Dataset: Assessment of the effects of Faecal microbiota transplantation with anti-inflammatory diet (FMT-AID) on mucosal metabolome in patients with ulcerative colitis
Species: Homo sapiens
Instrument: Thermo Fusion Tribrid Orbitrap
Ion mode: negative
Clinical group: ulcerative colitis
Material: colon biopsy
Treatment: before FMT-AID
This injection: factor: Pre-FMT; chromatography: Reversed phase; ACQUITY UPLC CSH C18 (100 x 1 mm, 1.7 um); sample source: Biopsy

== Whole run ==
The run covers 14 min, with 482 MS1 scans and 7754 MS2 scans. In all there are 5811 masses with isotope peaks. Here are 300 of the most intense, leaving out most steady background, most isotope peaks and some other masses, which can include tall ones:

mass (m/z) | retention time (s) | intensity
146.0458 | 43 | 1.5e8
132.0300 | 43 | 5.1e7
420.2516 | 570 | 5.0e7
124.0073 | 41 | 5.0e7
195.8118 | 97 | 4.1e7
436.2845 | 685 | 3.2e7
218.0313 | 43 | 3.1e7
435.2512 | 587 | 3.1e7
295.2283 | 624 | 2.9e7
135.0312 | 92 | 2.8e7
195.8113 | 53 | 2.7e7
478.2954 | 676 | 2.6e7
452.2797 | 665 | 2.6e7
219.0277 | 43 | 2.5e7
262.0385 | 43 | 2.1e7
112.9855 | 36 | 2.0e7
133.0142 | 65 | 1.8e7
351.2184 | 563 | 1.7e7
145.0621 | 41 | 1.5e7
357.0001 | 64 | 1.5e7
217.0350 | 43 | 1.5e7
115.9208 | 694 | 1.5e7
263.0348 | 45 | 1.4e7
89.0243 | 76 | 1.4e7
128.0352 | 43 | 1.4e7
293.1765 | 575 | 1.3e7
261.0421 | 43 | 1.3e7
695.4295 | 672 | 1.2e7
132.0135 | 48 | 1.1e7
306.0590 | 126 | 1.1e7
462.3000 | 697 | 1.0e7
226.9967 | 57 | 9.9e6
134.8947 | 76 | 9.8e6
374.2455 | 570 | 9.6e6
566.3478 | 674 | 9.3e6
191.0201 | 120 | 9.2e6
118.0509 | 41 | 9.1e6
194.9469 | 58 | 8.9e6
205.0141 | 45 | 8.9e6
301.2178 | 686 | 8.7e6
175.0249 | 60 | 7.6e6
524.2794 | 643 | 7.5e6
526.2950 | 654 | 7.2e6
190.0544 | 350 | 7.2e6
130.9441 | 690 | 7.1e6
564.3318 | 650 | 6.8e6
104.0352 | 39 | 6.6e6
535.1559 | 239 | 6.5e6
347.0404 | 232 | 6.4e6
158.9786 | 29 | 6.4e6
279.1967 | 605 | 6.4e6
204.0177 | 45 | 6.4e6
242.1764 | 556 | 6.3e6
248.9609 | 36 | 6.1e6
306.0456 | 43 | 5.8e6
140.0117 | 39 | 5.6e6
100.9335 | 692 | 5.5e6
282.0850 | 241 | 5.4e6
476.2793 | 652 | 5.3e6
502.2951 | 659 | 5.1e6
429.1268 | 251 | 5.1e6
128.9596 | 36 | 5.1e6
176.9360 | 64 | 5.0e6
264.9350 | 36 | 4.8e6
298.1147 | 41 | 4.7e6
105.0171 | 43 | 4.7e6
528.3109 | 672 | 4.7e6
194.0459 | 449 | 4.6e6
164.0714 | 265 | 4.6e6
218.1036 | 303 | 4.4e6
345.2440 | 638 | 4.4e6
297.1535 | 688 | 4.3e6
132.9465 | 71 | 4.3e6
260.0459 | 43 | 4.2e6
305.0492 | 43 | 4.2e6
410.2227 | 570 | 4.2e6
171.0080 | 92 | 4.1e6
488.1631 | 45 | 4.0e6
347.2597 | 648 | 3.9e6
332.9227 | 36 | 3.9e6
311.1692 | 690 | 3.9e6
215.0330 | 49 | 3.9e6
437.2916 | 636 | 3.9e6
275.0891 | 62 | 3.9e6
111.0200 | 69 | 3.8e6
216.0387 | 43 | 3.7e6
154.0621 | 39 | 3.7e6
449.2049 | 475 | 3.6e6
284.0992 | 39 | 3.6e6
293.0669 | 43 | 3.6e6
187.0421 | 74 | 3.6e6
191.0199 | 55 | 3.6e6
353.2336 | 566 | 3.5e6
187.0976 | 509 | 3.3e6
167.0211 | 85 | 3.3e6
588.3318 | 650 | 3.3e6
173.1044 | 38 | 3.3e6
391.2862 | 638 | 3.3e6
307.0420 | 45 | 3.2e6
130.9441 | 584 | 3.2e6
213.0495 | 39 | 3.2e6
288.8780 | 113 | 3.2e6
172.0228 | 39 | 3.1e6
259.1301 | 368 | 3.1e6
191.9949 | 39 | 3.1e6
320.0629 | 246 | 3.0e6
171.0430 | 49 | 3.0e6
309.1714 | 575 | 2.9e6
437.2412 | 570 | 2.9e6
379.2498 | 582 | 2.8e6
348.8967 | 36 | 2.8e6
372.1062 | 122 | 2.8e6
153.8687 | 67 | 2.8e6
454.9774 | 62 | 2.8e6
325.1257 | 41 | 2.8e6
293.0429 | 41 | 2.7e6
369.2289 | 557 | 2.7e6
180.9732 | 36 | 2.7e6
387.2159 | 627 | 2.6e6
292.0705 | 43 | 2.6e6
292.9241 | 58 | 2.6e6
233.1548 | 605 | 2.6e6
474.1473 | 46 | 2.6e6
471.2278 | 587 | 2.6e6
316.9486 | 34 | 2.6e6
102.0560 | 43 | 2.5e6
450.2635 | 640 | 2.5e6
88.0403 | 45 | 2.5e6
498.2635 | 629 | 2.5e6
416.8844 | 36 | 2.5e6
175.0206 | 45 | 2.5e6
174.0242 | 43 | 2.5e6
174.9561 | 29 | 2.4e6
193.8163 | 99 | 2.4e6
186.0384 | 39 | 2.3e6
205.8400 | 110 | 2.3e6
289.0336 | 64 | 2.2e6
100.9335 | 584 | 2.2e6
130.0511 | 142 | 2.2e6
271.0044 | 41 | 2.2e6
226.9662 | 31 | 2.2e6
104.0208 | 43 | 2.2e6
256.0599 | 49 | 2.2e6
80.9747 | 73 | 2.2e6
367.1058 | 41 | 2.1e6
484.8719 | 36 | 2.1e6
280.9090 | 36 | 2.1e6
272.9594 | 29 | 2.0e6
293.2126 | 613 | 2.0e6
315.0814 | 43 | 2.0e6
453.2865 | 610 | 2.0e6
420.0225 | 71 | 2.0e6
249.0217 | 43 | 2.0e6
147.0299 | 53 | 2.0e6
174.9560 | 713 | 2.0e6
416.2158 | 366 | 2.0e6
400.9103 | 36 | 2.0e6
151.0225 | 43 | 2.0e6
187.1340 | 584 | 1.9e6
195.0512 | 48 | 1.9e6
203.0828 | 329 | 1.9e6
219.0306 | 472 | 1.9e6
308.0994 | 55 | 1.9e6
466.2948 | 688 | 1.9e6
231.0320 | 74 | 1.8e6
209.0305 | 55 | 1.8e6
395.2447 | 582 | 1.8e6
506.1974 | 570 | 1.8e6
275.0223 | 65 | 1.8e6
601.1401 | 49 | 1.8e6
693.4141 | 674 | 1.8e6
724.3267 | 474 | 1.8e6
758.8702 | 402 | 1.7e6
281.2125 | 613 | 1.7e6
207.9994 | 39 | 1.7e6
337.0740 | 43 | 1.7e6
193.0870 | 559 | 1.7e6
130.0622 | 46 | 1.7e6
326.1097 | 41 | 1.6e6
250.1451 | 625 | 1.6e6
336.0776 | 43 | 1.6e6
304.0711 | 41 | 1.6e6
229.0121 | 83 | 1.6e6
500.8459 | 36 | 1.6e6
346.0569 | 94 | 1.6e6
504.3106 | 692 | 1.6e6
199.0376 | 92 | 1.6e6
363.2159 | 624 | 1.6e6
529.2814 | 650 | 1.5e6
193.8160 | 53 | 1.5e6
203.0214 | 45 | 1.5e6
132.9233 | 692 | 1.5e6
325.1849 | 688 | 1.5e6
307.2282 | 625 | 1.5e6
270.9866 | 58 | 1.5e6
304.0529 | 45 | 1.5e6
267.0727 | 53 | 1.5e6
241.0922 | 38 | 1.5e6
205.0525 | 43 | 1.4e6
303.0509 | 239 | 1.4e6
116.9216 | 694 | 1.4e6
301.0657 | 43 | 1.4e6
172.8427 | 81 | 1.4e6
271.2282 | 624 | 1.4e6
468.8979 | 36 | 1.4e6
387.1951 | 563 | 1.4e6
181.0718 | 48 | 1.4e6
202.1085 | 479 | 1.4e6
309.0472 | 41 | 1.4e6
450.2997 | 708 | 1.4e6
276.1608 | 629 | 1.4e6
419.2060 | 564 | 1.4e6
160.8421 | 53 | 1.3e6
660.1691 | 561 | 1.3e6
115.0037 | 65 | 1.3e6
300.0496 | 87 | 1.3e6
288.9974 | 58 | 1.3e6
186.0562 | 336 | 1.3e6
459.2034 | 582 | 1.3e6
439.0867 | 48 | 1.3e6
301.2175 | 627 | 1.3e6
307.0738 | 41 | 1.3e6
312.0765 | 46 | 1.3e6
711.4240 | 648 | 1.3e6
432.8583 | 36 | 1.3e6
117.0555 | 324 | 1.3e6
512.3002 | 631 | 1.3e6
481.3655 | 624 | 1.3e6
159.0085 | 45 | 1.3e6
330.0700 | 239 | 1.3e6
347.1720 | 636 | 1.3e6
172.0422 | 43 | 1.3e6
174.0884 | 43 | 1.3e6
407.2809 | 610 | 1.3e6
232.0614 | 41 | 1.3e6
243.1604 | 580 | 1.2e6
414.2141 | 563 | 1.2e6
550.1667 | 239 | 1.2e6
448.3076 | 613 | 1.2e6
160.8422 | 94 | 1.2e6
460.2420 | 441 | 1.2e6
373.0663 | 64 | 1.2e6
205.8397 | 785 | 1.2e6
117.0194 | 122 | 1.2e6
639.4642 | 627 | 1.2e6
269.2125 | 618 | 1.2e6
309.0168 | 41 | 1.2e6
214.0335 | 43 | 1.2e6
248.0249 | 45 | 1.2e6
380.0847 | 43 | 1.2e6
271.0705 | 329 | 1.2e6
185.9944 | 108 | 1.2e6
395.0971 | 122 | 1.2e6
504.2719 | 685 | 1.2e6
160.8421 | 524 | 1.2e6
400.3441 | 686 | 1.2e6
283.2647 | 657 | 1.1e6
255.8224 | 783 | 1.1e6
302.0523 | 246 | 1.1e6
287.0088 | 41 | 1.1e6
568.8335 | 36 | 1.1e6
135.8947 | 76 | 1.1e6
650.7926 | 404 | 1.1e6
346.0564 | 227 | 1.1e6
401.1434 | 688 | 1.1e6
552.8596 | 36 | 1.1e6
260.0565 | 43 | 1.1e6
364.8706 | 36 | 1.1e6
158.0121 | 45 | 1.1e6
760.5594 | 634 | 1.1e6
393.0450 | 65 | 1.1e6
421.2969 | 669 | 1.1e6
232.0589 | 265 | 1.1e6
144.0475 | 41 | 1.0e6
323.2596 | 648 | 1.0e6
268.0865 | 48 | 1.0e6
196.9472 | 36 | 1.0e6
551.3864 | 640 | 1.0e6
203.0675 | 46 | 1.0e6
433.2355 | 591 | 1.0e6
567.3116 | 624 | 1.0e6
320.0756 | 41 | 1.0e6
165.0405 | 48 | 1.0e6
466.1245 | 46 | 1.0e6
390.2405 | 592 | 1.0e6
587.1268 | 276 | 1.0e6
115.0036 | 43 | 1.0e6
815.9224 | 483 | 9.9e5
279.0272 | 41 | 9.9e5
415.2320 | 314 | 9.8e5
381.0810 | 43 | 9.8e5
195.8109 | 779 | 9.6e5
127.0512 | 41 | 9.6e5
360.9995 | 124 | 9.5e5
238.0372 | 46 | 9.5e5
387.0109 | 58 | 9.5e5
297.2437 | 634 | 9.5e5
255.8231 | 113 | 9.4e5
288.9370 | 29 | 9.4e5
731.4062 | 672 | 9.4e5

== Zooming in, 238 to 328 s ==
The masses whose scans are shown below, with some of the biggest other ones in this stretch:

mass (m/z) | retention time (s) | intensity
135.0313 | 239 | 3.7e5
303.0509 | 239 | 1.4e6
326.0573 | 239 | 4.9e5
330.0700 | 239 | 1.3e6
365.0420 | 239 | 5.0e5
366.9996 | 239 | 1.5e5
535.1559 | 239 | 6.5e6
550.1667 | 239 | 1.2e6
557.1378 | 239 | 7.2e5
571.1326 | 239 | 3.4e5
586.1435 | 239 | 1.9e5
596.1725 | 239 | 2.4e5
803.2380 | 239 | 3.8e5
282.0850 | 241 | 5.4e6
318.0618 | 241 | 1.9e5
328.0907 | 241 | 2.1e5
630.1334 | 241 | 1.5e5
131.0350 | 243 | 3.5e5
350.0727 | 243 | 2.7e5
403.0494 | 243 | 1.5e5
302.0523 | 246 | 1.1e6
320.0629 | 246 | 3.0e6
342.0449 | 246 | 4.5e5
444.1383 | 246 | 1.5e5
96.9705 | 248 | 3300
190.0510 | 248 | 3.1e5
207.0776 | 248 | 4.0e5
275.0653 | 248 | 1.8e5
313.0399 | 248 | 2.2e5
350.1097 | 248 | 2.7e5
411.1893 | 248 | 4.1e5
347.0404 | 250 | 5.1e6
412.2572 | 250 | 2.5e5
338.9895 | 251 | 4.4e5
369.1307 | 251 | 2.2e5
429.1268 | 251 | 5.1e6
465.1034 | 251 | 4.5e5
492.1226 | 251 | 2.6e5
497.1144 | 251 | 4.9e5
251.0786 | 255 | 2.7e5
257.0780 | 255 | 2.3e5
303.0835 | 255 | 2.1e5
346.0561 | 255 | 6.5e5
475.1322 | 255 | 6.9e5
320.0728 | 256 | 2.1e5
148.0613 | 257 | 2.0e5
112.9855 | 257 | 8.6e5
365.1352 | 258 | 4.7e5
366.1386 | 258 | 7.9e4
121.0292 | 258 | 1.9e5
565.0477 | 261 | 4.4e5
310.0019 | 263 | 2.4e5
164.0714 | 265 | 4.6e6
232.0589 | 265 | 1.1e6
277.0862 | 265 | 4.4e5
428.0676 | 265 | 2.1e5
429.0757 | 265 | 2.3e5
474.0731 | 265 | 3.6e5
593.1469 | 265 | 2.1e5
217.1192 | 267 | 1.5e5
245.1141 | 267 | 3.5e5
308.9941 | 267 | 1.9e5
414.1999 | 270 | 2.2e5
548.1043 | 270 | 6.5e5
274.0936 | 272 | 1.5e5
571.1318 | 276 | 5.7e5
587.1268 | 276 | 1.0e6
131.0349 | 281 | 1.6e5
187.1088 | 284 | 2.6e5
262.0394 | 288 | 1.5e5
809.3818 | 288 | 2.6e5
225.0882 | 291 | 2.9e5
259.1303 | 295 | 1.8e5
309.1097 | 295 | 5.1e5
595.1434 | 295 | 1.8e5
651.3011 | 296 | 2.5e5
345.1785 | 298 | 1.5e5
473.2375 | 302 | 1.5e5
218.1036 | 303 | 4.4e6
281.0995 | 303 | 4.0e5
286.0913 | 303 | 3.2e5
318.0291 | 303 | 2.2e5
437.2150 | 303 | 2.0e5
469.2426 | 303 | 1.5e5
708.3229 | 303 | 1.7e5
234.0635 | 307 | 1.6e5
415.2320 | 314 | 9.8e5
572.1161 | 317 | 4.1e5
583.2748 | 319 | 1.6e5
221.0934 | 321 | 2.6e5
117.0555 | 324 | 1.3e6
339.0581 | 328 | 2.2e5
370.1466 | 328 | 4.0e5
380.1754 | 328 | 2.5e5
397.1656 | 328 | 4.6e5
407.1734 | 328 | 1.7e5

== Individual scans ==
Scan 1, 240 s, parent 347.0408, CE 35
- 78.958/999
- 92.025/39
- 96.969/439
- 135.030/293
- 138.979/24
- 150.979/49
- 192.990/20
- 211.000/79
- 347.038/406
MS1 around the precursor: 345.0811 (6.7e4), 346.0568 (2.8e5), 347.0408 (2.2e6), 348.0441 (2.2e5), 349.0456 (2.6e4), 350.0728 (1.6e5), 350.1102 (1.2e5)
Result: [M-H]- of Inosine-5'-monophosphate (C10H13N4O8P); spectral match. O=c1[nH]cnc2c1ncn2C1OC(COP(=O)(O)O)C(O)C1O. Class: Nucleosides, nucleotides, and analogues / Purine nucleotides.
Annotated peaks: 347.038 C10H12N4O8P- precursor; 211.000 C5H8O7P-; 192.990 C5H6O6P-; 150.979 C3H4O5P-; 138.979 C2H4O5P-; 135.030 C5H3N4O-; 96.969 H2O4P- dihydrogen phosphate; 92.025 C4H2N3-; 78.958 O3P- metaphosphate

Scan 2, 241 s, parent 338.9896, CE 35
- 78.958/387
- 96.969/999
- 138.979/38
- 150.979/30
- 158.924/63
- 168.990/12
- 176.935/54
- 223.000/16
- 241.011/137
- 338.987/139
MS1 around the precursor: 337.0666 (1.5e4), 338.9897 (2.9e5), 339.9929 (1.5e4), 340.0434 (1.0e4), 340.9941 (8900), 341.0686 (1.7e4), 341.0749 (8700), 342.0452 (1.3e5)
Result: C6H13O12P2-; most likely C6H14O12P2 as [M-H]-. No structure assigned. Confidence 0.99. Class: Organooxygen compounds.
Annotated peaks: 338.987 C6H13O12P2- precursor; 241.011 C6H10O8P- (H3PO4 lost); 96.969 H2O4P-; 78.958 O3P-

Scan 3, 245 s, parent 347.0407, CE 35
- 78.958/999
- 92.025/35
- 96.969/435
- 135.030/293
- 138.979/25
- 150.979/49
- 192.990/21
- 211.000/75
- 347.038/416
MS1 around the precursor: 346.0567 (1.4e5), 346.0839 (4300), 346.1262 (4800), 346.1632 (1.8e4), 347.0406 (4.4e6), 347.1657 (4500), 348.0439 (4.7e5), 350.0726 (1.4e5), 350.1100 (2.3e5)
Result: Inosine-5'-monophosphate, C10H13N4O8P, [M-H]-, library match (level 2). SMILES O=c1[nH]cnc2c1ncn2C1OC(COP(=O)(O)O)C(O)C1O. (Nucleosides, nucleotides, and analogues > Purine nucleotides).
Annotated peaks: 347.038 C10H12N4O8P- precursor; 211.000 C5H8O7P-; 192.990 C5H6O6P-; 150.979 C3H4O5P-; 138.979 C2H4O5P-; 135.030 C5H3N4O-; 96.969 H2O4P- dihydrogen phosphate; 92.025 C4H2N3-; 78.958 O3P- metaphosphate

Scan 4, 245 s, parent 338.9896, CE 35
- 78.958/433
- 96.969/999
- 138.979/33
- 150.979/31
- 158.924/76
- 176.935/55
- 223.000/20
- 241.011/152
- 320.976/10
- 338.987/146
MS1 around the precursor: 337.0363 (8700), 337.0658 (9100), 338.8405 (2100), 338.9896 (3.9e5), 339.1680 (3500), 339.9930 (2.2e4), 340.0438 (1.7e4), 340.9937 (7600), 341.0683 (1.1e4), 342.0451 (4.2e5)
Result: C6H13O12P2-; most likely C6H14O12P2 as [M-H]-. No structure assigned. Confidence 0.99. Class: Organooxygen compounds.
Annotated peaks: 338.987 C6H13O12P2- precursor; 241.011 C6H10O8P- (H3PO4 lost); 96.969 H2O4P-; 78.958 O3P-

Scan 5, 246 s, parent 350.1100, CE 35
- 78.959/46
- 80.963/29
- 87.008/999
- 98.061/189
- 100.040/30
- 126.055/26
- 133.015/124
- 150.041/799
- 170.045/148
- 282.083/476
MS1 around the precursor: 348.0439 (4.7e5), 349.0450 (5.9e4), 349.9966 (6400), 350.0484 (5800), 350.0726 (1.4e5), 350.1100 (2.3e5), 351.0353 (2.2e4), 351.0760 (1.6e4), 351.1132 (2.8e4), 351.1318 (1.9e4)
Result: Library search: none. Formula candidates: C14H24NO5S2-, score 0.10. Neutral losses: C6H12O6 to 170.045.

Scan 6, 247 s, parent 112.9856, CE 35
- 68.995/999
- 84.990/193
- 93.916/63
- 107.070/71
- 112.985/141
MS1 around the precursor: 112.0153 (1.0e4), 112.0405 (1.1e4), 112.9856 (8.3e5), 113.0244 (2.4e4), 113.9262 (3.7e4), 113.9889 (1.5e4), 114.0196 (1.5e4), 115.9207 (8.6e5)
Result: Ion formula C2F3O2-; adduct and structure open. Confidence 1.00.
Annotated peaks: 112.985 C2F3O2- precursor; 84.990 CF3O- (CO lost); 68.995 CF3- (CO2 lost)

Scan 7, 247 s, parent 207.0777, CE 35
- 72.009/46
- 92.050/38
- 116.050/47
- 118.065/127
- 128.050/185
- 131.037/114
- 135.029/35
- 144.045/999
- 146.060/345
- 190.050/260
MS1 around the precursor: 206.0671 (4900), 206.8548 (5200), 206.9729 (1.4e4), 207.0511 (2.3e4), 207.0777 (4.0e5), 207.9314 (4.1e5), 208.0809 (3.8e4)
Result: Level 2: Kynurenine | C10H12N2O3 | [M-H]- | Nc1ccccc1C(=O)CC(N)C(=O)O. Belongs to Organic oxygen compounds > Organooxygen compounds.
Annotated peaks: 190.050 C10H8NO3- (NH3 lost); 146.060 C9H8NO- (CH3NO2 lost); 144.045 C9H6NO- (CH5NO2 lost); 131.037 C8H5NO-•; 128.050 C9H6N- (CH5NO3 lost); 118.065 C8H8N- (C2H3NO3 lost); 116.050 C8H6N- (C2H5NO3 lost); 92.050 C6H6N-; 72.009 C2H2NO2-

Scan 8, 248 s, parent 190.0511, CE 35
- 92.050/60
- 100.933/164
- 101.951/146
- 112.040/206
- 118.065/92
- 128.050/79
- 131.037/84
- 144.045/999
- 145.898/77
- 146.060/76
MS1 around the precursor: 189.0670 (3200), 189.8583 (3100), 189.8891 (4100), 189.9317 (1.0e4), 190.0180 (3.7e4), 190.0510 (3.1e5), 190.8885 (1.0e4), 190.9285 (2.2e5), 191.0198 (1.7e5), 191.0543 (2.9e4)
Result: Ion formula C10H8NO3-; adduct and structure open. Confidence 0.99.
Annotated peaks: 146.060 C9H8NO- (CO2 lost); 144.045 C9H6NO- (CH2O2 lost); 128.050 C9H6N- (CH2O3 lost); 118.065 C8H8N- (C2O3 lost); 92.050 C6H6N- (C4H2O3 lost)

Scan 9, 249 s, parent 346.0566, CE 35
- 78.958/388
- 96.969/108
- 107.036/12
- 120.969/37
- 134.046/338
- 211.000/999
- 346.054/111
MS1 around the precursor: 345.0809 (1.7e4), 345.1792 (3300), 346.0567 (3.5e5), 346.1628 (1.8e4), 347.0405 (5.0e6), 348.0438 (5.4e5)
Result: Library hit: 3'-AMP; C10H14N5O7P; [M-H]-; Nc1ncnc2c1ncn2C1OC(CO)C(OP(=O)(O)O)C1O. Belongs to Ribonucleoside 3'-phosphates.
Annotated peaks: 346.054 C10H13N5O7P- precursor; 211.000 C5H8O7P-; 134.046 C5H4N5- deprotonated adenine; 120.969 C2H2O4P-; 107.036 C4H3N4-; 96.969 H2O4P- dihydrogen phosphate; 78.958 O3P- metaphosphate

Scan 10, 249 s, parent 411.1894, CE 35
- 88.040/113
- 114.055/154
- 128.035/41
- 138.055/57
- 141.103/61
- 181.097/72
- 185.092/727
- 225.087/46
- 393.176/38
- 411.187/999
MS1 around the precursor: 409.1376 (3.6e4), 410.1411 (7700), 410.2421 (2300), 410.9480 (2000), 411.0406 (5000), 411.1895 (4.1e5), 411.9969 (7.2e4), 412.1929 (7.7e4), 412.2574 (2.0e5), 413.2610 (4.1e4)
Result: C18H27N4O7-; most likely C18H28N4O7 as [M-H]-. No structure assigned. Confidence 0.98. Class: Polypeptides.
Annotated peaks: 411.187 C18H27N4O7- precursor; 393.176 C18H25N4O6- (H2O lost); 225.087 C10H13N2O4-; 185.092 C8H13N2O3-; 181.097 C9H13N2O2-; 141.103 C7H13N2O-; 138.055 C7H8NO2-; 128.035 C5H6NO3-; 114.055 C5H8NO2-; 88.040 C3H6NO2-
Possible structures for C18H28N4O7 [M-H]- (probability): 0.10 CC(NC(=O)C1CCCN1C(=O)C1CCCN1C(=O)C(N)CCC(=O)O)C(=O)O (in silico); 0.08 CC(NC(=O)C1CCCN1C(=O)C(CCC(=O)O)NC(=O)C1CCCN1)C(=O)O (in silico); 0.82 not listed

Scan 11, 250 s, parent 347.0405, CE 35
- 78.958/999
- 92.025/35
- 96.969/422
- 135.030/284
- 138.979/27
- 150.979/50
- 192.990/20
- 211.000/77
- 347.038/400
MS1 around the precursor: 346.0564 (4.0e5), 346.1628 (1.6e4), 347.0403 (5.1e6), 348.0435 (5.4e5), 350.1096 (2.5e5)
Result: Level 2: Inosine-5'-monophosphate | C10H13N4O8P | [M-H]- | O=c1[nH]cnc2c1ncn2C1OC(COP(=O)(O)O)C(O)C1O. Class: Nucleosides, nucleotides, and analogues > Purine nucleotides.
Annotated peaks: 347.038 C10H12N4O8P- precursor; 211.000 C5H8O7P-; 192.990 C5H6O6P-; 150.979 C3H4O5P-; 138.979 C2H4O5P-; 135.030 C5H3N4O-; 96.969 H2O4P- dihydrogen phosphate; 92.025 C4H2N3-; 78.958 O3P- metaphosphate

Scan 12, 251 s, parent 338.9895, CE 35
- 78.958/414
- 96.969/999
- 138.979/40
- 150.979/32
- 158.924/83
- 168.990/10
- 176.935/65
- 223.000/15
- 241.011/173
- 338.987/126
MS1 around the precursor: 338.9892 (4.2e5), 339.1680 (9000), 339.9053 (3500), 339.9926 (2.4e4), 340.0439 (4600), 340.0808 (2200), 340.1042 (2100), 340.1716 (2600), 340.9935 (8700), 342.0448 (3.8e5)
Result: C6H13O12P2-; most likely C6H14O12P2 as [M-H]-. No structure assigned. Confidence 0.99. Class: Organooxygen compounds.
Annotated peaks: 338.987 C6H13O12P2- precursor; 241.011 C6H10O8P- (H3PO4 lost); 96.969 H2O4P-; 78.958 O3P-

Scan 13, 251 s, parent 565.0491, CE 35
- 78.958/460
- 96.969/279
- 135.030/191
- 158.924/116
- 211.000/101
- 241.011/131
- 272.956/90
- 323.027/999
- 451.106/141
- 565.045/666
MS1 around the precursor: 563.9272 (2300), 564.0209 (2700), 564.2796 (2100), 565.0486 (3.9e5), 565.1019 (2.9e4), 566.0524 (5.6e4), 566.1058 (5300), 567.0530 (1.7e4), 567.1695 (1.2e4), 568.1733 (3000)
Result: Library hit: Uridine diphosphate glucose; C15H24N2O17P2; [M-H]-; O=c1nc(O)ccn1C1OC(COP(=O)(O)OP(=O)(O)OC2OC(CO)C(O)C(O)C2O)C(O)C1O. Regioisomers cannot be ruled out by MS2. Compound class: Nucleosides, nucleotides, and analogues > Pyrimidine nucleotides.
Annotated peaks: 565.045 C15H23N2O17P2- precursor; 323.027 C9H12N2O9P-; 241.011 C6H10O8P-; 211.000 C5H8O7P-; 96.969 H2O4P-; 78.958 O3P-

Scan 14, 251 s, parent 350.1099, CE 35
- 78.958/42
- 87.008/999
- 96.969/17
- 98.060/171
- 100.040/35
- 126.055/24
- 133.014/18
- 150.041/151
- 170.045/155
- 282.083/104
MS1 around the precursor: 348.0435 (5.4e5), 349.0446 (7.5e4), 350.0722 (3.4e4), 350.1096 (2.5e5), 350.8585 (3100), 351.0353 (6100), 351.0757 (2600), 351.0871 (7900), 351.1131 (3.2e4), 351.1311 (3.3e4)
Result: C13H20NO10-; most likely C13H21NO10 as [M-H]-. No structure assigned. Confidence 0.96. Class: Organooxygen compounds.
Annotated peaks: 170.045 C7H8NO4-; 98.060 C5H8NO-; 87.008 C3H3O3-
Possible structures for C13H21NO10 [M-H]- (probability): 0.47 N-Acetyl-9-O-acetylneuraminic acid, CC(=O)NC1C(O)CC(O)(C(=O)O)OC1C(O)C(O)COC(C)=O; 0.10 7-O-Acetyl-N-acetylneuraminic acid, CC(=O)NC1C(O)CC(O)(C(=O)O)OC1C(OC(C)=O)C(O)CO; 0.05 CC(=O)NC(C(O)CC(=O)C(=O)O)C(O)C(O)C(O)COC(C)=O; 0.04 CC(=O)NC1C(O)CC(O)(C(=O)O)OC1C(O)C(CO)OC(C)=O; 0.03 CC(=O)NC1C(OC(C)=O)CC(O)(C(=O)O)OC1C(O)C(O)CO; 0.31 not listed

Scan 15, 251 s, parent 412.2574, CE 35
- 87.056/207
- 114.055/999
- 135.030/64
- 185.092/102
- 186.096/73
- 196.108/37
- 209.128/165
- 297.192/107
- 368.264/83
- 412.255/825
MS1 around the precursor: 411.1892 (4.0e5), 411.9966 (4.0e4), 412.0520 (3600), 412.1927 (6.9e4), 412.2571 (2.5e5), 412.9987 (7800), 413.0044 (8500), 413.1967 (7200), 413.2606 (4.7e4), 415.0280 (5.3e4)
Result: Ion formula probably C19H34N5O5-. Confidence 0.55.
Annotated peaks: 412.255 C19H34N5O5- precursor; 368.264 C18H34N5O3- (CO2 lost); 297.192 C14H25N4O3-; 209.128 C11H17N2O2-; 185.092 C8H13N2O3-; 135.030 C5H3N4O-; 114.055 C5H8NO2-; 87.056 C3H7N2O-

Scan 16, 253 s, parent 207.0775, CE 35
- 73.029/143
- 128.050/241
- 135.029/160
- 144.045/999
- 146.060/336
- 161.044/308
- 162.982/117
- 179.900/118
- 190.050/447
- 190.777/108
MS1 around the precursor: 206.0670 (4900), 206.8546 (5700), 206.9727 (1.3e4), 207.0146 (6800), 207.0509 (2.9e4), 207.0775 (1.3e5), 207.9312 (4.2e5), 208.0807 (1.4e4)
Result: Kynurenine, Nc1ccccc1C(=O)CC(N)C(=O)O; C10H12N2O3, [M-H]-. No standard was run. Confidence 0.95. Class: Organooxygen compounds.
Annotated peaks: 190.050 C10H8NO3- (NH3 lost); 146.060 C9H8NO- (CH3NO2 lost); 144.045 C9H6NO- (CH5NO2 lost); 128.050 C9H6N- (CH5NO3 lost); 73.029 C3H5O2-
Possible structures for C10H12N2O3 [M-H]- (probability): 0.95 Kynurenine, Nc1ccccc1C(=O)CC(N)C(=O)O; 0.05 not listed

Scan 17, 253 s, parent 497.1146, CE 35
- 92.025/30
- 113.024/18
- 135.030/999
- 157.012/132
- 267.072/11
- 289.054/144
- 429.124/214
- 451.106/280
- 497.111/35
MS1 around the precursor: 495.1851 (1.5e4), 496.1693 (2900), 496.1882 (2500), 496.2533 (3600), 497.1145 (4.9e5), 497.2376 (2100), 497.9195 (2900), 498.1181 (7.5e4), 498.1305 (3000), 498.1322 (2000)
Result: Ion formula C17H22N4NaO12-; adduct and structure open. Confidence 0.97. Class: Purine nucleosides. Another ion of the same compound would help confirm this.
Annotated peaks: 497.111 C17H22N4NaO12- precursor; 451.106 C16H20N4NaO10- (CH2O2 lost); 429.124 C16H21N4O10- (CHNaO2 lost); 135.030 C5H3N4O-

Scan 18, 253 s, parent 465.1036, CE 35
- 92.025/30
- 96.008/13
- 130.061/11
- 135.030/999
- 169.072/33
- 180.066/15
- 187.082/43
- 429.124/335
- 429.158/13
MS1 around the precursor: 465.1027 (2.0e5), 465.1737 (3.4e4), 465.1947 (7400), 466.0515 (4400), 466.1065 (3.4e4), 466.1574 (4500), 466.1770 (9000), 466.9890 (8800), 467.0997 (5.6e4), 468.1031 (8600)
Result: C16H22ClN4O10-; most likely C16H22N4O10 as [M+Cl]-. No structure assigned. Confidence 0.92. Class: Purine nucleosides. Another ion of the same compound would help confirm this.
Annotated peaks: 429.124 C16H21N4O10- (HCl lost); 187.082 C6H11N4O3-; 135.030 C5H3N4O-

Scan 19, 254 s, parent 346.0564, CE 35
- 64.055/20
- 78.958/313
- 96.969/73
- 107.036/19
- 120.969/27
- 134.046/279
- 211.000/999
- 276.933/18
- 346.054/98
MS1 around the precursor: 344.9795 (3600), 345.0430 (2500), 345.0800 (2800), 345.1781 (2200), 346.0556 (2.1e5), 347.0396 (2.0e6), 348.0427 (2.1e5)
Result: Ion formula C10H13N5O7P-; adduct and structure open. Confidence 1.00. Class: Purine nucleotides.
Annotated peaks: 346.054 C10H13N5O7P- precursor; 211.000 C5H8O7P-; 134.046 C5H4N5-; 96.969 H2O4P-; 78.958 O3P-

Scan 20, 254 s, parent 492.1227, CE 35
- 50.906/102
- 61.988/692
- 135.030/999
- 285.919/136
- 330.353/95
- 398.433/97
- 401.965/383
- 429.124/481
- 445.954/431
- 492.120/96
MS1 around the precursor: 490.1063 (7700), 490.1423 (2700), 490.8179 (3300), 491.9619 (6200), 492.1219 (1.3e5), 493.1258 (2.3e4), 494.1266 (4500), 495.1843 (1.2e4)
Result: Comes out with scan 18, and together they fit one molecule, C16H22N4O10, as [M+Cl]- there and [M+NO3]- here. Without that clue: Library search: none. Formula candidates: C16H30NO12S2-, score 0.18.

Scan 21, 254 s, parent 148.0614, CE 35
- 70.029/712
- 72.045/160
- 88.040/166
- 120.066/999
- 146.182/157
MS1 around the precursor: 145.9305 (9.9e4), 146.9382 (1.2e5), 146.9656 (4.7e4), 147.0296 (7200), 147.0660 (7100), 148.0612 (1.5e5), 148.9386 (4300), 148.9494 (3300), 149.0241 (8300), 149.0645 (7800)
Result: Ion formula C5H10NO4-; adduct and structure open. Confidence 1.00.
Annotated peaks: 120.066 C4H10NO3- (CO lost); 88.040 C3H6NO2- (C2H4O2 lost); 72.045 C3H6NO- (C2H4O3 lost); 70.029 C3H4NO- (C2H6O3 lost)

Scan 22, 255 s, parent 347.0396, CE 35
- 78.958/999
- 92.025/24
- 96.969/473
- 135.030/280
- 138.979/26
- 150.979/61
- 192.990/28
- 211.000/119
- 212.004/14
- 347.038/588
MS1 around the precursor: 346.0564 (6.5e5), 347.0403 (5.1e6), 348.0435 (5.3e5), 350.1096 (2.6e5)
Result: [M-H]- of Inosine-5'-monophosphate (C10H13N4O8P); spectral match. O=c1[nH]cnc2c1ncn2C1OC(COP(=O)(O)O)C(O)C1O. (Nucleosides, nucleotides, and analogues > Purine nucleotides).
Annotated peaks: 347.038 C10H12N4O8P- precursor; 211.000 C5H8O7P-; 192.990 C5H6O6P-; 150.979 C3H4O5P-; 138.979 C2H4O5P-; 135.030 C5H3N4O-; 96.969 H2O4P- dihydrogen phosphate; 78.958 O3P- metaphosphate

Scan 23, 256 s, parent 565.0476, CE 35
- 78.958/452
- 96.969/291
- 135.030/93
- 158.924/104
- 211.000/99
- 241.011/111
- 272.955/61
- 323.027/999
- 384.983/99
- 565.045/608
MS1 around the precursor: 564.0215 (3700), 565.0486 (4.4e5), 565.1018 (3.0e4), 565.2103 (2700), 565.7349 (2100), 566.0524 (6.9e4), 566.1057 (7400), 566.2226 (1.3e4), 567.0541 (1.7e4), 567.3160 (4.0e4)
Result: Putatively Uridine diphosphate glucose (C15H24N2O17P2, [M-H]-): C1(O)C(O)C(CO)OC(OP(=O)(O)OP(=O)(O)OCC2OC(n3ccc(O)nc3=O)C(O)C2O)C1O No standard was run, so an isomer is possible. Compound class: Nucleosides, nucleotides, and analogues > Pyrimidine nucleotides.
Annotated peaks: 565.045 C15H23N2O17P2- precursor; 384.983 C9H11N2O11P2-; 272.955 C5H7O9P2-; 241.011 C6H10O8P-; 211.000 C5H8O7P-; 96.969 H2O4P-; 78.958 O3P-

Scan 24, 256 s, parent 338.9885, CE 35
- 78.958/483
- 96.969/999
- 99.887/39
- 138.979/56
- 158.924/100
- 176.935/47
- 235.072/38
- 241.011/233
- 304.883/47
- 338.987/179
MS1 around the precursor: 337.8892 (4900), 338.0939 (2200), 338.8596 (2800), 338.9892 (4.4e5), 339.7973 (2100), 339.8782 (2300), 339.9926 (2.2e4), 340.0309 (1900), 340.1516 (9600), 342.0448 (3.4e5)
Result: Ion formula C6H13O12P2-; adduct and structure open. Confidence 1.00. Class: Organooxygen compounds.
Annotated peaks: 338.987 C6H13O12P2- precursor; 241.011 C6H10O8P- (H3PO4 lost); 138.979 C2H4O5P-; 96.969 H2O4P-; 78.958 O3P-

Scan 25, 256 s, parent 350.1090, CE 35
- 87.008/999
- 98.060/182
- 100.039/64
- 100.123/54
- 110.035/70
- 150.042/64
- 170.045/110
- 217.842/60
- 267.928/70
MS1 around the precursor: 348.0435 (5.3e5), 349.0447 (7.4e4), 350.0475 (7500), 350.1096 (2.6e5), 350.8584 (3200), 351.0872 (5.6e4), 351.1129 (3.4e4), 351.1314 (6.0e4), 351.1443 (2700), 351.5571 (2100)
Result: C13H20NO10-; most likely C13H21NO10 as [M-H]-. No structure assigned. Confidence 0.95. Class: Organooxygen compounds.
Annotated peaks: 170.045 C7H8NO4-; 100.039 C4H6NO2-; 98.060 C5H8NO-; 87.008 C3H3O3-
Possible structures for C13H21NO10 [M-H]- (probability): 0.47 N-Acetyl-9-O-acetylneuraminic acid, CC(=O)NC1C(O)CC(O)(C(=O)O)OC1C(O)C(O)COC(C)=O; 0.10 7-O-Acetyl-N-acetylneuraminic acid, CC(=O)NC1C(O)CC(O)(C(=O)O)OC1C(OC(C)=O)C(O)CO; 0.05 CC(=O)NC(C(O)CC(=O)C(=O)O)C(O)C(O)C(O)COC(C)=O; 0.04 CC(=O)NC1C(O)CC(O)(C(=O)O)OC1C(O)C(CO)OC(C)=O; 0.03 CC(=O)NC1C(OC(C)=O)CC(O)(C(=O)O)OC1C(O)C(O)CO; 0.31 not listed

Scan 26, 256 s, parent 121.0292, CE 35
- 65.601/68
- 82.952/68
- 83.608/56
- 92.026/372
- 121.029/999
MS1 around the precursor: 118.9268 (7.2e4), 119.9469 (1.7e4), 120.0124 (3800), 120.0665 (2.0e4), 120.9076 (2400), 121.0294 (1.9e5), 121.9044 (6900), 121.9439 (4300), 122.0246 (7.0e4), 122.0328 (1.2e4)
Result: C7H5O2-; most likely C7H6O2 as [M-H]-. No structure assigned. Confidence 0.91. Class: Organooxygen compounds. A better scan would help confirm this.
Annotated peaks: 121.029 C7H5O2- precursor; 92.026 C6H4O-•
Possible structures for C7H6O2 [M-H]- (probability): 0.37 4-hydroxybenzaldehyde, O=Cc1ccc(O)cc1; 0.13 3-Hydroxybenzaldehyde, O=Cc1cccc(O)c1; 0.10 2-Hydroxybenzaldehyde, O=Cc1ccccc1O; 0.40 not listed

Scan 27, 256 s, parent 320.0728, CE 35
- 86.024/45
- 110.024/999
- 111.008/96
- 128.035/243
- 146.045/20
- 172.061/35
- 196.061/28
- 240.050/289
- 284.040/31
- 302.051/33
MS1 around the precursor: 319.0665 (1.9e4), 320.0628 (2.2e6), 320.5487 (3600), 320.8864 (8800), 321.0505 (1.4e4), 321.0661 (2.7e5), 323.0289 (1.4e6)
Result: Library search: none. Formula candidates: C12H19NO5PS-, score 0.27; C10H14N3O9-, score 0.10. The spectrum may be mixed.

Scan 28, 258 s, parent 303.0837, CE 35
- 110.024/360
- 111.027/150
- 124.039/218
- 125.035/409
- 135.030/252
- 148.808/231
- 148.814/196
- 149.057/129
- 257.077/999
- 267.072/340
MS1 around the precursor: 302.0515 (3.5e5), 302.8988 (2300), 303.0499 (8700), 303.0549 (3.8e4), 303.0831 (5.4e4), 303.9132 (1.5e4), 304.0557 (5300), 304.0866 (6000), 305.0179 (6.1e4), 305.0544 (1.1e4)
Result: Ion formula C11H15N2O8-; adduct and structure open. Confidence 1.00.
Annotated peaks: 257.077 C10H13N2O6- (CH2O2 lost); 149.057 C4H9N2O4-; 125.035 C5H5N2O2-; 124.039 C6H6NO2-; 110.024 C5H4NO2-

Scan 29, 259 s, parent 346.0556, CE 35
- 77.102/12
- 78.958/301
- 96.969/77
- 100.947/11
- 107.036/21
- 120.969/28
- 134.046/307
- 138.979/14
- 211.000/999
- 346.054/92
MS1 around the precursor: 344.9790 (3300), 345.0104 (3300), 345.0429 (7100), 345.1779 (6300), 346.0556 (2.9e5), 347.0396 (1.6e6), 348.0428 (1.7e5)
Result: Ion formula C10H13N5O7P-; adduct and structure open. Confidence 1.00. Class: Purine nucleotides.
Annotated peaks: 346.054 C10H13N5O7P- precursor; 211.000 C5H8O7P-; 134.046 C5H4N5-; 96.969 H2O4P-; 78.958 O3P-

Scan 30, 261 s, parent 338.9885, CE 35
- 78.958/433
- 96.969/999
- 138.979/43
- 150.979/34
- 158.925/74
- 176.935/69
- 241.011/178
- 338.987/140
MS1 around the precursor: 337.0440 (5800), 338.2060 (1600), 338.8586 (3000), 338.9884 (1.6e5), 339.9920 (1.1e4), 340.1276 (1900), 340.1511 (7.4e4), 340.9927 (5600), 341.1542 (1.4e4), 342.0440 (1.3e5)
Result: C6H13O12P2-; most likely C6H14O12P2 as [M-H]-. No structure assigned. Confidence 0.99. Class: Organooxygen compounds.
Annotated peaks: 338.987 C6H13O12P2- precursor; 241.011 C6H10O8P- (H3PO4 lost); 138.979 C2H4O5P-; 96.969 H2O4P-; 78.958 O3P-

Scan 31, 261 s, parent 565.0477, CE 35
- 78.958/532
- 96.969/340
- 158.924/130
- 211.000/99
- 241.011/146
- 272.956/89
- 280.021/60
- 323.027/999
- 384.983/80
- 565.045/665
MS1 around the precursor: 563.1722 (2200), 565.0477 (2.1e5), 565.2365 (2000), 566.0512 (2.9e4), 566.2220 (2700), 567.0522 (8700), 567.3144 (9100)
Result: [M-H]- of Uridine diphosphate glucose (C15H24N2O17P2); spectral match. O=c1nc(O)ccn1C1OC(COP(=O)(O)OP(=O)(O)OC2OC(CO)C(O)C(O)C2O)C(O)C1O Isomers are not excluded. Belongs to Nucleosides, nucleotides, and analogues > Pyrimidine nucleotides.
Annotated peaks: 565.045 C15H23N2O17P2- precursor; 384.983 C9H11N2O11P2-; 323.027 C9H12N2O9P-; 280.021 C8H11NO8P-; 241.011 C6H10O8P-; 211.000 C5H8O7P-; 96.969 H2O4P-; 78.958 O3P-

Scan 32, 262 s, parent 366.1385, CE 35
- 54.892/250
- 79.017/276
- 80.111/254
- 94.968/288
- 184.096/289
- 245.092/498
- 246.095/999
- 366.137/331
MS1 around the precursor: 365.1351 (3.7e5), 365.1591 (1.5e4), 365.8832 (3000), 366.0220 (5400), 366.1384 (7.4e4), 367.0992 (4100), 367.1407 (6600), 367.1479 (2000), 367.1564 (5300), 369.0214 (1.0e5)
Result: Ion formula probably C17H21N2O7-. What was isolated is the M+1 isotope of that ion.

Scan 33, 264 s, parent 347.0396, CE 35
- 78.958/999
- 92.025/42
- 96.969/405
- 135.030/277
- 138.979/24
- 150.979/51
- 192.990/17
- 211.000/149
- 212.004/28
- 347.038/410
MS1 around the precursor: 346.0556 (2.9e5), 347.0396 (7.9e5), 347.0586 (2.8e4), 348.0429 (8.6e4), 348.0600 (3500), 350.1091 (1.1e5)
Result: C10H13N4O8P, seen as [M-H]-. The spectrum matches Inosine-5'-monophosphate, O=c1[nH]cnc2c1ncn2C1OC(COP(=O)(O)O)C(O)C1O (MSI level 2). Compound class: Purine nucleotides.
Annotated peaks: 347.038 C10H12N4O8P- precursor; 211.000 C5H8O7P-; 192.990 C5H6O6P-; 150.979 C3H4O5P-; 138.979 C2H4O5P-; 135.030 C5H3N4O-; 96.969 H2O4P- dihydrogen phosphate; 78.958 O3P- metaphosphate

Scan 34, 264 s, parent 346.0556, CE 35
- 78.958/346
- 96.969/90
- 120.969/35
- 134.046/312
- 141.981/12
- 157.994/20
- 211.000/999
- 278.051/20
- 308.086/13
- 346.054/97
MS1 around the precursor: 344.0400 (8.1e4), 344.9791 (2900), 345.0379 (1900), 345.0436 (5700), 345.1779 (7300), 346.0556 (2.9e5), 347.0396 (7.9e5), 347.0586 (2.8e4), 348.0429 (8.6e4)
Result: Ion formula C10H13N5O7P-; adduct and structure open. Confidence 1.00. Class: Purine nucleotides.
Annotated peaks: 346.054 C10H13N5O7P- precursor; 211.000 C5H8O7P-; 134.046 C5H4N5-; 96.969 H2O4P-; 78.958 O3P-

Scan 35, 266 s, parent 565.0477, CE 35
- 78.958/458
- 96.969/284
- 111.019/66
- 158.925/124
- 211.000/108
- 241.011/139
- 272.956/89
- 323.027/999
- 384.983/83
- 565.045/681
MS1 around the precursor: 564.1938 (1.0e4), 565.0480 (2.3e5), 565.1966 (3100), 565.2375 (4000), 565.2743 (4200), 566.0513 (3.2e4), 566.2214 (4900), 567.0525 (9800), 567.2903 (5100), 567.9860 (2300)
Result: Uridine diphosphate glucose, C15H24N2O17P2, [M-H]-, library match (level 2). SMILES O=c1nc(O)ccn1C1OC(COP(=O)(O)OP(=O)(O)OC2OC(CO)C(O)C(O)C2O)C(O)C1O Isomers are not excluded. Compound class: Nucleosides, nucleotides, and analogues > Pyrimidine nucleotides.
Annotated peaks: 565.045 C15H23N2O17P2- precursor; 384.983 C9H11N2O11P2-; 241.011 C6H10O8P-; 211.000 C5H8O7P-; 111.019 C4H3N2O2-; 96.969 H2O4P-; 78.958 O3P-

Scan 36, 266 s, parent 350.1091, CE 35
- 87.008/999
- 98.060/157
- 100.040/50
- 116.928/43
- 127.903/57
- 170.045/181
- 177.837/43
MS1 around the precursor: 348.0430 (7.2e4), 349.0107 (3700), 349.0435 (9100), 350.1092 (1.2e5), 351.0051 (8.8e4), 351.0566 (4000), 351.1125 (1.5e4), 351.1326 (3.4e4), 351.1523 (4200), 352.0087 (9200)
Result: C13H20NO10-; most likely C13H21NO10 as [M-H]-. No structure assigned. Confidence 0.95. Class: Organooxygen compounds.
Annotated peaks: 170.045 C7H8NO4-; 100.040 C4H6NO2-; 98.060 C5H8NO-; 87.008 C3H3O3-
Possible structures for C13H21NO10 [M-H]- (probability): 0.47 N-Acetyl-9-O-acetylneuraminic acid, CC(=O)NC1C(O)CC(O)(C(=O)O)OC1C(O)C(O)COC(C)=O; 0.10 7-O-Acetyl-N-acetylneuraminic acid, CC(=O)NC1C(O)CC(O)(C(=O)O)OC1C(OC(C)=O)C(O)CO; 0.05 CC(=O)NC(C(O)CC(=O)C(=O)O)C(O)C(O)C(O)COC(C)=O; 0.04 CC(=O)NC1C(O)CC(O)(C(=O)O)OC1C(O)C(CO)OC(C)=O; 0.03 CC(=O)NC1C(OC(C)=O)CC(O)(C(=O)O)OC1C(O)C(O)CO; 0.31 not listed

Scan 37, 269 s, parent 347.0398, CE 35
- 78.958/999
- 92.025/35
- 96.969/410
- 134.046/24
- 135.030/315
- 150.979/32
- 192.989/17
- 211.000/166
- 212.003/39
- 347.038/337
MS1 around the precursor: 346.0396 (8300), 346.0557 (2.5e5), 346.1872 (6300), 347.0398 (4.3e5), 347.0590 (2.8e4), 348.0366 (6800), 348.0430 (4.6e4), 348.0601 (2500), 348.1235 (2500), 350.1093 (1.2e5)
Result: [M-H]-, C10H13N4O8P, O=c1[nH]cnc2c1ncn2C1OC(COP(=O)(O)O)C(O)C1O, Inosine-5'-monophosphate [level 2]. (Purine nucleotides).
Annotated peaks: 347.038 C10H12N4O8P- precursor; 211.000 C5H8O7P-; 192.989 C5H6O6P-; 150.979 C3H4O5P-; 135.030 C5H3N4O-; 96.969 H2O4P- dihydrogen phosphate; 78.958 O3P- metaphosphate

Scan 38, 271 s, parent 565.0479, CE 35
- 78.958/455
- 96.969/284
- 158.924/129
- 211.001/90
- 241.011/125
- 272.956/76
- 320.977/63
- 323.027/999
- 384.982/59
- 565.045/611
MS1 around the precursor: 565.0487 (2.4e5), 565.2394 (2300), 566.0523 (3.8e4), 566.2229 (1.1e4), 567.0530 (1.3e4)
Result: Neutral formula C15H24N2O17P2 ([M-H]-); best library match Uridine diphosphate glucose, SMILES O=c1nc(O)ccn1C1OC(COP(=O)(O)OP(=O)(O)OC2OC(CO)C(O)C(O)C2O)C(O)C1O. Regioisomers cannot be ruled out by MS2. Class: Pyrimidine nucleotides.
Annotated peaks: 565.045 C15H23N2O17P2- precursor; 384.982 C9H11N2O11P2-; 320.977 C6H11O11P2-; 241.011 C6H10O8P-; 211.001 C5H8O7P-; 96.969 H2O4P-; 78.958 O3P-

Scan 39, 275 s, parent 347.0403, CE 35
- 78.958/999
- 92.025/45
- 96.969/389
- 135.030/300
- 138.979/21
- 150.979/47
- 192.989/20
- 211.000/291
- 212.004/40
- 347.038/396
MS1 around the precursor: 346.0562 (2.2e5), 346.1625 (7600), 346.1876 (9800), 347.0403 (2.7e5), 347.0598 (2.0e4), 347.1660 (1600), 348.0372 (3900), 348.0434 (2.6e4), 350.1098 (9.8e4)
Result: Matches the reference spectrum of Inosine-5'-monophosphate. Formula C10H13N4O8P, ion [M-H]-, structure O=c1[nH]cnc2c1ncn2C1OC(COP(=O)(O)O)C(O)C1O. (Nucleosides, nucleotides, and analogues > Purine nucleotides).
Annotated peaks: 347.038 C10H12N4O8P- precursor; 211.000 C5H8O7P-; 150.979 C3H4O5P-; 135.030 C5H3N4O-; 96.969 H2O4P- dihydrogen phosphate; 92.025 C4H2N3-; 78.958 O3P- metaphosphate

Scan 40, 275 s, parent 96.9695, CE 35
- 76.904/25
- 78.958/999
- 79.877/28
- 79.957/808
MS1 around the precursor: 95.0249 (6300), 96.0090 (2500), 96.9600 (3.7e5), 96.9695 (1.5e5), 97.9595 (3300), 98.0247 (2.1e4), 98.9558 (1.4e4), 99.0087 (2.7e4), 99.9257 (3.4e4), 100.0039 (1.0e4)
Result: Ion formula H2O4P-; adduct and structure open. May be an in-source fragment. Confidence 0.97.
Annotated peaks: 78.958 O3P- (H2O lost)

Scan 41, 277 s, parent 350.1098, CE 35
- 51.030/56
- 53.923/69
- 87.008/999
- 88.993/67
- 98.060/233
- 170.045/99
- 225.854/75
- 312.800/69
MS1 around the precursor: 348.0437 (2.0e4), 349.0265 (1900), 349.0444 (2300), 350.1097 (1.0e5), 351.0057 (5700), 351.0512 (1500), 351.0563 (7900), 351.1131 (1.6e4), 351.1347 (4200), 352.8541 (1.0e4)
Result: C13H20NO10-; most likely C13H21NO10 as [M-H]-. No structure assigned. Confidence 0.93. Class: Organooxygen compounds.
Annotated peaks: 170.045 C7H8NO4-; 98.060 C5H8NO-; 87.008 C3H3O3-
Possible structures for C13H21NO10 [M-H]- (probability): 0.47 N-Acetyl-9-O-acetylneuraminic acid, CC(=O)NC1C(O)CC(O)(C(=O)O)OC1C(O)C(O)COC(C)=O; 0.10 7-O-Acetyl-N-acetylneuraminic acid, CC(=O)NC1C(O)CC(O)(C(=O)O)OC1C(OC(C)=O)C(O)CO; 0.05 CC(=O)NC(C(O)CC(=O)C(=O)O)C(O)C(O)C(O)COC(C)=O; 0.04 CC(=O)NC1C(O)CC(O)(C(=O)O)OC1C(O)C(CO)OC(C)=O; 0.03 CC(=O)NC1C(OC(C)=O)CC(O)(C(=O)O)OC1C(O)C(O)CO; 0.31 not listed

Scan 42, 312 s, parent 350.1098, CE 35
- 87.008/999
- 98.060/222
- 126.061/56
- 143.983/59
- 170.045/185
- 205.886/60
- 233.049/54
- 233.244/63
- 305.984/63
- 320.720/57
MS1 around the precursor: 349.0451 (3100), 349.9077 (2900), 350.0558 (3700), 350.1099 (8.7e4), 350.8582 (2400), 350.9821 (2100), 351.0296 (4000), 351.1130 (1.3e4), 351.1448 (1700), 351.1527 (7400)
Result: C13H20NO10-; most likely C13H21NO10 as [M-H]-. No structure assigned. Confidence 0.89. Class: Organooxygen compounds.
Annotated peaks: 170.045 C7H8NO4-; 98.060 C5H8NO-; 87.008 C3H3O3-
Possible structures for C13H21NO10 [M-H]- (probability): 0.22 N-Acetyl-9-O-acetylneuraminic acid, CC(=O)NC1C(O)CC(O)(C(=O)O)OC1C(O)C(O)COC(C)=O; 0.11 7-O-Acetyl-N-acetylneuraminic acid, CC(=O)NC1C(O)CC(O)(C(=O)O)OC1C(OC(C)=O)C(O)CO; 0.06 CC(=O)NC1C(OC(C)=O)CC(O)(C(=O)O)OC1C(O)C(O)CO; 0.61 not listed

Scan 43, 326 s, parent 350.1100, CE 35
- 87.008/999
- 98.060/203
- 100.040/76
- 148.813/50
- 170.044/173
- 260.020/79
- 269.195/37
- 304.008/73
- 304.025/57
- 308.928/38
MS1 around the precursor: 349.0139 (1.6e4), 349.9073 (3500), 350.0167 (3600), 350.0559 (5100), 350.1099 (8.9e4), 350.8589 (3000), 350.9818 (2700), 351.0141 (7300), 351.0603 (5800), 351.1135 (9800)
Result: C13H20NO10-; most likely C13H21NO10 as [M-H]-. No structure assigned. Confidence 0.94. Class: Organooxygen compounds.
Annotated peaks: 170.044 C7H8NO4-; 100.040 C4H6NO2-; 98.060 C5H8NO-; 87.008 C3H3O3-
Possible structures for C13H21NO10 [M-H]- (probability): 0.47 N-Acetyl-9-O-acetylneuraminic acid, CC(=O)NC1C(O)CC(O)(C(=O)O)OC1C(O)C(O)COC(C)=O; 0.10 7-O-Acetyl-N-acetylneuraminic acid, CC(=O)NC1C(O)CC(O)(C(=O)O)OC1C(OC(C)=O)C(O)CO; 0.05 CC(=O)NC(C(O)CC(=O)C(=O)O)C(O)C(O)C(O)COC(C)=O; 0.04 CC(=O)NC1C(O)CC(O)(C(=O)O)OC1C(O)C(CO)OC(C)=O; 0.03 CC(=O)NC1C(OC(C)=O)CC(O)(C(=O)O)OC1C(O)C(O)CO; 0.31 not listed

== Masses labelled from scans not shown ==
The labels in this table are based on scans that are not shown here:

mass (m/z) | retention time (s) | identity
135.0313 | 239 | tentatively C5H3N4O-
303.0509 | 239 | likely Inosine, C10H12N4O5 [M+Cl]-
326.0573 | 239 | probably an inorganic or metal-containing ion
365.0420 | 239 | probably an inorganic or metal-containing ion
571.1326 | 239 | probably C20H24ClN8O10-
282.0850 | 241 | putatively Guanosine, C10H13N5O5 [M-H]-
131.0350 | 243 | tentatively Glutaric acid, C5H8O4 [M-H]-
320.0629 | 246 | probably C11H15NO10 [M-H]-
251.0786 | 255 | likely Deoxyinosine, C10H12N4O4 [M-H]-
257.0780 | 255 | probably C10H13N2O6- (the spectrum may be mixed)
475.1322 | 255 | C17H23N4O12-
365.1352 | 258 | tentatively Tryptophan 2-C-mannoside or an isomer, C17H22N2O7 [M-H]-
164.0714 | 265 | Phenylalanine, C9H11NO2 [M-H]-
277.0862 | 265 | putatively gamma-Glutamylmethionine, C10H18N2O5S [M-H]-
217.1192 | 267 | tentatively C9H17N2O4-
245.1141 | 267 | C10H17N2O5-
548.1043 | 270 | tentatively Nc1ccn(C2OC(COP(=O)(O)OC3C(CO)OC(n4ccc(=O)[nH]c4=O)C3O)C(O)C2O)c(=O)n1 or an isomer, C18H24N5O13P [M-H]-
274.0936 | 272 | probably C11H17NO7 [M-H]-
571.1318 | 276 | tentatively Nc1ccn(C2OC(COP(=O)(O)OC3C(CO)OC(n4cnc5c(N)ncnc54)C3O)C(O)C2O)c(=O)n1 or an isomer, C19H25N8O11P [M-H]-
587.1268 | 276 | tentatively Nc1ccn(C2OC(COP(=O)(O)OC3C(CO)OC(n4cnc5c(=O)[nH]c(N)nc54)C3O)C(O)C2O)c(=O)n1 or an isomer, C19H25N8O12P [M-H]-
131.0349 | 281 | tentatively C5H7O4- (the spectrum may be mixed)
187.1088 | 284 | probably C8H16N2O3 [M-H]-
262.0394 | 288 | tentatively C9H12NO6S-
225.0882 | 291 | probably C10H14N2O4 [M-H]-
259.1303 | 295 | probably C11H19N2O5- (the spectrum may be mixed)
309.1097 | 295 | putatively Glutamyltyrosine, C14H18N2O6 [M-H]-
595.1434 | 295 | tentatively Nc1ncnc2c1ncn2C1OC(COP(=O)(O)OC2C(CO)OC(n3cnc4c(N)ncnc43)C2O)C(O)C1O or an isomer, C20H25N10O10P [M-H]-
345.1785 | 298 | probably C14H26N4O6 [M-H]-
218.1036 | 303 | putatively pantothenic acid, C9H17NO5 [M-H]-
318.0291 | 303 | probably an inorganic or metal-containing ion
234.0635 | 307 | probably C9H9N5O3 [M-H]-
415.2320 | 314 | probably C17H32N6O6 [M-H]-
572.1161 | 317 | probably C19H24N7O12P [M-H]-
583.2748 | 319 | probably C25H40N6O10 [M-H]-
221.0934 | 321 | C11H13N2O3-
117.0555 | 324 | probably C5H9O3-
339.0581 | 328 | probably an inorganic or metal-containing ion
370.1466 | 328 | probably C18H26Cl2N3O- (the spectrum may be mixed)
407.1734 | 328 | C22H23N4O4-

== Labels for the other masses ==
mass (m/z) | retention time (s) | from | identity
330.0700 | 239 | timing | probably [M+NO3]- of the molecule that gives 303.0509 (likely Inosine)
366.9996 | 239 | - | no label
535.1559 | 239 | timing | probably [2M-H]- of the molecule that gives 303.0509 (likely Inosine)
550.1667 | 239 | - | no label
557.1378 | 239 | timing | probably [2M+Na-2H]- of the molecule that gives 303.0509 (likely Inosine)
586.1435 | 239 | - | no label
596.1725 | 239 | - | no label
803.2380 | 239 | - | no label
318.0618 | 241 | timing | probably [M+Cl]- of the molecule that gives 282.0850 (putatively Guanosine)
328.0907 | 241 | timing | probably [M+HCOO]- of the molecule that gives 282.0850 (putatively Guanosine)
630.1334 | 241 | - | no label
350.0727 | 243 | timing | probably [M-H+HCOONa]- of the molecule that gives 282.0850 (putatively Guanosine)
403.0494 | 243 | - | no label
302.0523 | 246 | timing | probably [M-H-H2O]- of the molecule that gives 320.0629 (C11H15NO10)
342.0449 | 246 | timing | probably [M+Na-2H]- of the molecule that gives 320.0629 (C11H15NO10)
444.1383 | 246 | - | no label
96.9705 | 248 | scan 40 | probably H2O4P-
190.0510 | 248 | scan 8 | C10H8NO3-
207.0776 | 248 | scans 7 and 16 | putatively Kynurenine, C10H12N2O3 [M-H]-
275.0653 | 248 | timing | probably [M-H+HCOONa]- of the molecule that gives 207.0776 (putatively Kynurenine)
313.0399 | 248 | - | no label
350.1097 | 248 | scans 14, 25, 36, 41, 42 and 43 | probably C13H21NO10 [M-H]-
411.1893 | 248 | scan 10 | probably C18H28N4O7 [M-H]-
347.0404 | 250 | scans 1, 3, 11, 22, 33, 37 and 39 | putatively Inosine-5'-monophosphate, C10H13N4O8P [M-H]-
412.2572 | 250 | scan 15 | tentatively C19H34N5O5-
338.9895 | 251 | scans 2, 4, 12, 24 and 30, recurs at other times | probably C6H14O12P2 [M-H]- (perhaps background, or a peak's tail)
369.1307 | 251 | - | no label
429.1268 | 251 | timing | probably [M-H]- of the molecule that gives 465.1034 (C16H22N4O10)
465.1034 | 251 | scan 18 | probably C16H22N4O10 [M+Cl]-
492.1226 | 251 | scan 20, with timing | probably [M+NO3]- of the molecule that gives 465.1034 (C16H22N4O10)
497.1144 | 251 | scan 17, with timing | probably [M-H+HCOONa]- of the molecule that gives 465.1034 (C16H22N4O10)
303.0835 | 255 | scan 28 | C11H15N2O8-
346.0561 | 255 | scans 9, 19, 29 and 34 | putatively 3'-AMP, C10H14N5O7P [M-H]-
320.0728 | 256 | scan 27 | no label
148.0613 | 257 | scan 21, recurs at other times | C5H10NO4- (perhaps background, or a peak's tail)
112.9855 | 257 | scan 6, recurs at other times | C2F3O2- (perhaps background, or a peak's tail)
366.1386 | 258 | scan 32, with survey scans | probably an isotope peak of 365.1352
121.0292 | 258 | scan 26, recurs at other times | probably C7H6O2 [M-H]- (perhaps background, or a peak's tail)
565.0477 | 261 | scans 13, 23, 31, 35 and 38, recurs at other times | putatively Uridine diphosphate glucose or an isomer, C15H24N2O17P2 [M-H]- (perhaps background, or a peak's tail)
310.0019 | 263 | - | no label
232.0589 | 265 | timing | probably [M-H+HCOONa]- of the molecule that gives 164.0714 (Phenylalanine)
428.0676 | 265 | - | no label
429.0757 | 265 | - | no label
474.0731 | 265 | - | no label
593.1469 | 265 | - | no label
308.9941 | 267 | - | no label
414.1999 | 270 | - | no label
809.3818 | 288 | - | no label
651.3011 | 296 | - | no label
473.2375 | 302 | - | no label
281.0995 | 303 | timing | probably [M+NO3]- of the molecule that gives 218.1036 (putatively pantothenic acid)
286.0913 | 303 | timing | probably [M-H+HCOONa]- of the molecule that gives 218.1036 (putatively pantothenic acid)
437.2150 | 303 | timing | probably [2M-H]- of the molecule that gives 218.1036 (putatively pantothenic acid)
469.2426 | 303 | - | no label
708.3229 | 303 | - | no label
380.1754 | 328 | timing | probably [M+HCOO]- of the molecule that gives 370.1466 (C18H26ClN3O)
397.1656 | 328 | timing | probably [M+NO3]- of the molecule that gives 370.1466 (C18H26ClN3O)

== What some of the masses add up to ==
- At 239 s, 4 masses probably come from one molecule, likely Inosine (C10H12N4O5): 303.0509 [M+Cl]-, 330.0700 [M+NO3]-, 535.1559 [2M-H]- and 557.1378 [2M+Na-2H]-.
- At 241 s, 4 masses probably come from one molecule, putatively Guanosine (C10H13N5O5): 282.0850 [M-H]-, 328.0907 [M+HCOO]-, 318.0618 [M+Cl]- and 350.0727 [M-H+HCOONa]-.
- At 246 s, 3 masses probably come from one molecule, C11H15NO10: 320.0629 [M-H]-, 342.0449 [M+Na-2H]- and 302.0523 [M-H-H2O]-.
- At 248 s, 2 masses probably come from one molecule, putatively Kynurenine (C10H12N2O3): 207.0776 [M-H]- and 275.0653 [M-H+HCOONa]-.
- At 251 s, 4 masses probably come from one molecule, C16H22N4O10: 465.1034 [M+Cl]-, 429.1268 [M-H]-, 492.1226 [M+NO3]- and 497.1144 [M-H+HCOONa]-.
- At 265 s, 2 masses probably come from one molecule, Phenylalanine (C9H11NO2): 164.0714 [M-H]- and 232.0589 [M-H+HCOONa]-.
- At 303 s, 4 masses probably come from one molecule, putatively pantothenic acid (C9H17NO5): 218.1036 [M-H]-, 281.0995 [M+NO3]-, 286.0913 [M-H+HCOONa]- and 437.2150 [2M-H]-.
- At 328 s, 3 masses probably come from one molecule, C18H26ClN3O: 370.1466 [M+Cl]-, 380.1754 [M+HCOO]- and 397.1656 [M+NO3]-.